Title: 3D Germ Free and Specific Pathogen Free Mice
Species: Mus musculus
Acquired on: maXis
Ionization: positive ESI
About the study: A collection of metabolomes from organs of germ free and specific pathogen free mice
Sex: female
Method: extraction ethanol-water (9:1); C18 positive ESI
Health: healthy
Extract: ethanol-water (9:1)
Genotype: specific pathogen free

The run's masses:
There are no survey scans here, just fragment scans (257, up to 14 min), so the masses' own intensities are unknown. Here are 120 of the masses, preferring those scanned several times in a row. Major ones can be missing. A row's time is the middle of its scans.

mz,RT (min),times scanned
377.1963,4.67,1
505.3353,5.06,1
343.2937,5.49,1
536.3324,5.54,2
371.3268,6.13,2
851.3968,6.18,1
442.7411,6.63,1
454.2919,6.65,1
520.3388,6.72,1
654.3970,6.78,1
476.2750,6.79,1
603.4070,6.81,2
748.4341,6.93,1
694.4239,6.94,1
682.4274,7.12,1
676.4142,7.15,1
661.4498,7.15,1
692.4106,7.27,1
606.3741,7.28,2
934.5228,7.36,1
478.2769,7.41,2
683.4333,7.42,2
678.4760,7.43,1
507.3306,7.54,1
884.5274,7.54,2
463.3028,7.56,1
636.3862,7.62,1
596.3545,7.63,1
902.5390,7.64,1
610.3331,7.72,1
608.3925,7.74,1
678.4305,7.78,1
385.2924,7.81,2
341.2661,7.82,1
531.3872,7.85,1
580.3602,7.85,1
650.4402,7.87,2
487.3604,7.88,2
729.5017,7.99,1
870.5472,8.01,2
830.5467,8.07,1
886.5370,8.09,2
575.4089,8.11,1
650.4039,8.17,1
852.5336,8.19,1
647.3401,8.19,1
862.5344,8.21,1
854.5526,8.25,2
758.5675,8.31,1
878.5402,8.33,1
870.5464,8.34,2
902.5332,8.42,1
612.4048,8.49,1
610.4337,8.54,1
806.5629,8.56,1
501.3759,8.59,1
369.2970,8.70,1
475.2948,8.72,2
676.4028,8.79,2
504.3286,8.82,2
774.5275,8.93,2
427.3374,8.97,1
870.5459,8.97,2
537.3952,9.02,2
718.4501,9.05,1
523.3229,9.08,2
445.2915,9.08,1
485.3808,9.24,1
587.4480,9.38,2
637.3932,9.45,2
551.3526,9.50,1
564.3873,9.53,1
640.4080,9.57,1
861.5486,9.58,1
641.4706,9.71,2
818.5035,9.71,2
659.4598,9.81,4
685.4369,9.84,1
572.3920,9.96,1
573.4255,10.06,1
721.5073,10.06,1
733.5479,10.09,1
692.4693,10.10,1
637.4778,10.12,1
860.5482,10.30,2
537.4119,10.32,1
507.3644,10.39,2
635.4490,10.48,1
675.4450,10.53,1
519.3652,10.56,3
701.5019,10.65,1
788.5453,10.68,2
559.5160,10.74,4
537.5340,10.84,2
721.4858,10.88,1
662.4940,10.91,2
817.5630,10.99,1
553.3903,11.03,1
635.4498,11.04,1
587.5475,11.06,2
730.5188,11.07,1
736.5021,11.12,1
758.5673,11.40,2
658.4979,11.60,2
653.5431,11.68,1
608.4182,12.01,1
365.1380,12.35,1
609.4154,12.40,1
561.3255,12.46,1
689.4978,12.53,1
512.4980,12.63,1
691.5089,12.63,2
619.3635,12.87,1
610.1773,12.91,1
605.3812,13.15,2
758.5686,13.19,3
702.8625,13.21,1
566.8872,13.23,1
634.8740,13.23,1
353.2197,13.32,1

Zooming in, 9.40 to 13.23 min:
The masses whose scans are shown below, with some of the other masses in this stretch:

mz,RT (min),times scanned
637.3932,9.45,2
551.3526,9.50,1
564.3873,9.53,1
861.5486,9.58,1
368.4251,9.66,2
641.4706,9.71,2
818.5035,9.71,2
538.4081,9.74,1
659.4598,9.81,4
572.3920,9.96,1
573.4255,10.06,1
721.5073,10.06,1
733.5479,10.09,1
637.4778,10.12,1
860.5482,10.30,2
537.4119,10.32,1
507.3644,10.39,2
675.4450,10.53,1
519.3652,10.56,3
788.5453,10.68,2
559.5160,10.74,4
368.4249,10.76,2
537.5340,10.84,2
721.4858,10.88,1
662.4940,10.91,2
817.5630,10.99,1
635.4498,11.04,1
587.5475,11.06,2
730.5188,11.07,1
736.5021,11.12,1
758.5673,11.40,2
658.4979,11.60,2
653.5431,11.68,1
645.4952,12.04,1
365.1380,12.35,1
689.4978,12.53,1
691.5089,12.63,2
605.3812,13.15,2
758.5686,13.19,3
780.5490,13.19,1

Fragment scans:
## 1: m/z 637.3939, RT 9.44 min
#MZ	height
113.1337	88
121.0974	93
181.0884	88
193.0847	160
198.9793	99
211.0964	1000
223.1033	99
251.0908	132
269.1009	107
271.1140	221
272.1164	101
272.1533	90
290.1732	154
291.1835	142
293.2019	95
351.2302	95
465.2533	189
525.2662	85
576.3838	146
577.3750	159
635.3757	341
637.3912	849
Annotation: Mass differences fit C2H4O2 to 577.3750.

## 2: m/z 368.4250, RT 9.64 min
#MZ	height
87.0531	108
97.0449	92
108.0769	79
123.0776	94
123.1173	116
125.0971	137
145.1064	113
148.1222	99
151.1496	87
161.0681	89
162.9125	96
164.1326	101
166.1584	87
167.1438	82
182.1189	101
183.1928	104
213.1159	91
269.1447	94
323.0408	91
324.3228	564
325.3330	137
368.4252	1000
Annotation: Best ion formula, uncertain: C25H54N+. This scan alone may not settle the call. Much of the strong signal is not assigned to this ion.

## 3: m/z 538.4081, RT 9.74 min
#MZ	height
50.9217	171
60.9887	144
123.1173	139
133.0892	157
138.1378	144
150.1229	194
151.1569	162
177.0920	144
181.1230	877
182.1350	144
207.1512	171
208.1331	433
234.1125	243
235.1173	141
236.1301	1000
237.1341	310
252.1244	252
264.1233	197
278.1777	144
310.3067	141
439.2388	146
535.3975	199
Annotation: Best ion formula, uncertain: C31H56NO6+. This scan alone may not settle the call.

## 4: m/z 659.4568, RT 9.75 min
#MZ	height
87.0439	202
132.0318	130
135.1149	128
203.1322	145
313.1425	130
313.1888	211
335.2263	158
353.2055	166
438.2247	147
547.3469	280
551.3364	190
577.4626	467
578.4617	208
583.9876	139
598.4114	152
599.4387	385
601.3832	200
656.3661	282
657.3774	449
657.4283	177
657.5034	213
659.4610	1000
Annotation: Mass differences fit C2H4O2 to 599.4387. Fragments with one fitting formula: 87.0439 C4H7O2+.

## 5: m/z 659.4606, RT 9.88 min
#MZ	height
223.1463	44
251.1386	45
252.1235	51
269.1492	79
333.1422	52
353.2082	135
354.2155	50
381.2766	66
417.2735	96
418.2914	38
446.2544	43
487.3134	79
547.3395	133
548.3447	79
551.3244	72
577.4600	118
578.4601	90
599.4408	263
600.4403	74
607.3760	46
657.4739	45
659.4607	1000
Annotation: Best ion formula, uncertain: C36H64N2NaO7+. This spectrum alone may not be enough to confirm it.
Peak formulas, by exact mass:
  659.4607 C36H64N2NaO7+ (precursor)
  577.4600 C34H61N2O5+ loss of C2H3NaO2
  487.3134 C26H44N2NaO5+ loss of C10H20O2
  418.2914 C23H41NNaO4+
  333.1422 C15H22N2NaO5+
  269.1492 C13H21N2O4+
  252.1235 C13H18NO4+
  251.1386 C13H19N2O3+

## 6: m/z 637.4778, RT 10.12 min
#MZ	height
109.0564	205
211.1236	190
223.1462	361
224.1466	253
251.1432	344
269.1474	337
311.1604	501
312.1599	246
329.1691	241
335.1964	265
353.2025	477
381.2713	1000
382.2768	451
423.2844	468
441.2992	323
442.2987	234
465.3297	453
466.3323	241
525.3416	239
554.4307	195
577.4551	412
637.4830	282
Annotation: Mass differences fit C2H4O2 to 577.4551.

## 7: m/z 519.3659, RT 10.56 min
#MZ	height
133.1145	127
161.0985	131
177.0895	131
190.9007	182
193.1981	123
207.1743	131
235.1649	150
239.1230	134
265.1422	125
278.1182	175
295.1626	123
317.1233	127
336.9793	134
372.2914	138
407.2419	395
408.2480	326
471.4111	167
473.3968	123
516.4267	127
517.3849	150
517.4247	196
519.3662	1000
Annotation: Unknown.

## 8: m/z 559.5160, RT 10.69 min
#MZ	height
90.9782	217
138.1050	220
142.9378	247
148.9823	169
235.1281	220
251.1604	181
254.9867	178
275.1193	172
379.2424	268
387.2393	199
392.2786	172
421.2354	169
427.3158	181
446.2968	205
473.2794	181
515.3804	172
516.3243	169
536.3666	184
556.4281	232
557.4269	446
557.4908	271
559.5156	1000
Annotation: Best ion formula, uncertain: C34H68N2NaO2+. Another ion of the same compound would help confirm this. Much of the strong signal is not assigned to this ion.

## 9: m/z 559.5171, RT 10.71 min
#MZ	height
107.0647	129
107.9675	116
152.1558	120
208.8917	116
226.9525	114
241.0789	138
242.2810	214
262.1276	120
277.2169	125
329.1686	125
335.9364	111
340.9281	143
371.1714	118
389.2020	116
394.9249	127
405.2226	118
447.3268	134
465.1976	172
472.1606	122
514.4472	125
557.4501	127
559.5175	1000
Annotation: Best ion formula, uncertain: C34H68N2NaO2+. Another ion of the same compound would help confirm this. Much of the strong signal is not assigned to this ion.

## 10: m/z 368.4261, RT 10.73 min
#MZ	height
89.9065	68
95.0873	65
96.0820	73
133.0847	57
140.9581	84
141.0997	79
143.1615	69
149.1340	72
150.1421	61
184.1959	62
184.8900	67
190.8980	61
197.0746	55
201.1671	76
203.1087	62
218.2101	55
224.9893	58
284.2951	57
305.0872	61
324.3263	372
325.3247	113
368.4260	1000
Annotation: Best ion formula, uncertain: C25H54N+. This scan alone may not settle the call.

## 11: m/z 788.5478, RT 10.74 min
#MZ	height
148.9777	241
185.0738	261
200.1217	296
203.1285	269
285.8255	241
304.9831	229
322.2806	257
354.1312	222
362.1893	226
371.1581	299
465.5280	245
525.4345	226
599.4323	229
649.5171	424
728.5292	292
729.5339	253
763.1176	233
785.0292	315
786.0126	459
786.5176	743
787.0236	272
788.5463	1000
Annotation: Mass differences fit C2H4O2 to 728.5292.

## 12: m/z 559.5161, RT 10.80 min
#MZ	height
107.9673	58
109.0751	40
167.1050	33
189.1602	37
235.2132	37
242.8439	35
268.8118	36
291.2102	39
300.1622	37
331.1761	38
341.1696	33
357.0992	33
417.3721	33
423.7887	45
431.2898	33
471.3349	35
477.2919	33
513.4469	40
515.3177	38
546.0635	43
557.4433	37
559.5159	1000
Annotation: Best ion formula, uncertain: C34H68N2NaO2+. Another ion of the same compound would help confirm this.

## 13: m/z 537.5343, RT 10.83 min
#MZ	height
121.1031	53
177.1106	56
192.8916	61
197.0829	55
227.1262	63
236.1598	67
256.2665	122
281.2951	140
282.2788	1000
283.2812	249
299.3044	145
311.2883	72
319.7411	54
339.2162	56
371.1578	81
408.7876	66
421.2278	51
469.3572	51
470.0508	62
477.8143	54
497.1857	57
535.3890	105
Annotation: Ion C34H69N2O2+, likely [M+H]+ of C34H68N2O2; structure open.
Ranked candidates for C34H68N2O2 [M+H]+:
  N-[2-(hexadecanoylamino)ethyl]hexadecanamide, CCCCCCCCCCCCCCCC(=O)NCCNC(=O)CCCCCCCCCCCCCCC, p=0.20
  2-hexyl-N-[2-(2-hexyldecanoylamino)ethyl]decanamide, CCCCCCCCC(CCCCCC)C(=O)NCCNC(=O)C(CCCCCC)CCCCCCCC, p=0.03
  something else, p=0.77
Peak formulas, by exact mass:
  299.3044 C18H39N2O+
  282.2788 C18H36NO+
  281.2951 C18H37N2+

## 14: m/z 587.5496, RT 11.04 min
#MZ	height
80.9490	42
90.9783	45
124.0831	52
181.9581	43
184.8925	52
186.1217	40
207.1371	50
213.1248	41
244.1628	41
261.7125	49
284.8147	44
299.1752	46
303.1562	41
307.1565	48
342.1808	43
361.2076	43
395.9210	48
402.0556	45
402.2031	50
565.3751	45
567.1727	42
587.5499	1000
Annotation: Best ion formula, uncertain: C36H72N2NaO2+. Another ion of the same compound would help confirm this.

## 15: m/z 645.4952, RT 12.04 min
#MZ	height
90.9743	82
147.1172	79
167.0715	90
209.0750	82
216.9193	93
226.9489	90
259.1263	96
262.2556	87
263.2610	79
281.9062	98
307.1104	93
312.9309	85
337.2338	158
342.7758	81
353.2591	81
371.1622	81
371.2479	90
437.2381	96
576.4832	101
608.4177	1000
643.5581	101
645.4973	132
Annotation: Best ion formula, uncertain: C35H70N2O6P+. Much of the strong signal is not assigned to this ion.

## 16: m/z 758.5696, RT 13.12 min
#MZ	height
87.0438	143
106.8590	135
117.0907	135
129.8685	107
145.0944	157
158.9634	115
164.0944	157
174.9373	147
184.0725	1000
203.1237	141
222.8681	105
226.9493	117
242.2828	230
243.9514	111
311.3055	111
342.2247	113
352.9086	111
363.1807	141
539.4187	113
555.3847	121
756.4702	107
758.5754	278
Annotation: Level 3: PC 34:2 | C42H80NO8P | [M+H]+.
Peak formulas, by exact mass:
  758.5754 C42H81NO8P+ (precursor)
  242.2828 C16H36N+
  117.0907 C6H13O2+
  87.0438 C4H7O2+

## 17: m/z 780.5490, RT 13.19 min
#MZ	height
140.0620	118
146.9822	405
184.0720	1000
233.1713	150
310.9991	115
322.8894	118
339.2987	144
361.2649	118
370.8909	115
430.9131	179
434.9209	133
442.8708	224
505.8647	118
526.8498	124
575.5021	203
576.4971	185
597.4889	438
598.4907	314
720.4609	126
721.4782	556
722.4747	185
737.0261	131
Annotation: Elutes with scan 16, and together they fit one molecule, C42H80NO8P, as [M+H]+ there and [M+Na]+ here. So this ion is probably C42H80NNaO8P+.
Peak formulas, by exact mass:
  722.4747 C38H70NNaO8P+ loss of C4H10
  721.4782 C39H71NaO8P+ loss of C3H9N
  598.4907 C33H70NNaO4P+ loss of C9H10O4
  146.9822 C2H5NaO4P+

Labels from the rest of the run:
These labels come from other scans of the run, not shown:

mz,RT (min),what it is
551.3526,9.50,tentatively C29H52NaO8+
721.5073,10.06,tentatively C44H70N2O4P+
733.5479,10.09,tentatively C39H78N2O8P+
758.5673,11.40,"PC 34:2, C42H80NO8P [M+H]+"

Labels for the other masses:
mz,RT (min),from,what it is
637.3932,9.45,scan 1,unknown
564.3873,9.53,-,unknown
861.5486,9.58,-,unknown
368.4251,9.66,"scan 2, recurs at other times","tentatively C25H54N+ (the spectrum may be mixed) (perhaps background, or a peak's tail)"
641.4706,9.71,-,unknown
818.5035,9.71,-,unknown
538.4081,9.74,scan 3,tentatively C31H56NO6+
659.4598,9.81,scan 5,tentatively C36H64N2NaO7+
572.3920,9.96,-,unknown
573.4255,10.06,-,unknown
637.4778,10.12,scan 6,unknown
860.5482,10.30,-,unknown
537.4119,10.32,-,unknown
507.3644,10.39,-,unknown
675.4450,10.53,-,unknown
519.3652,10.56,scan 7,unknown
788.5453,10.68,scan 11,unknown
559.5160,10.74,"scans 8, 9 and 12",tentatively C34H68N2NaO2+ (the spectrum may be mixed)
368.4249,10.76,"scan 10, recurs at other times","tentatively C25H54N+ (perhaps background, or a peak's tail)"
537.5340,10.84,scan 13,probably C34H68N2O2 [M+H]+
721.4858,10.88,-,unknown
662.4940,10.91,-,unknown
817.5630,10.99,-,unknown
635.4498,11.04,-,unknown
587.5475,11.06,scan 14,tentatively C36H72N2NaO2+
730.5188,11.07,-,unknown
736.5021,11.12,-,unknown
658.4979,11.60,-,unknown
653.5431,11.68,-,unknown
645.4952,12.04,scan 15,tentatively C35H70N2O6P+ (the spectrum may be mixed)
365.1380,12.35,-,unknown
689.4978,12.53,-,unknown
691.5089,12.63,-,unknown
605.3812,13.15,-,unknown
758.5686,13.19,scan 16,"PC 34:2, C42H80NO8P [M+H]+"
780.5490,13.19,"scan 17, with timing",probably [M+Na]+ of the molecule that gives 758.5686 (PC 34:2)

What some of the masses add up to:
- At 13.19 min, 2 masses probably come from one molecule, PC 34:2 (C42H80NO8P): 758.5686 [M+H]+ and 780.5490 [M+Na]+.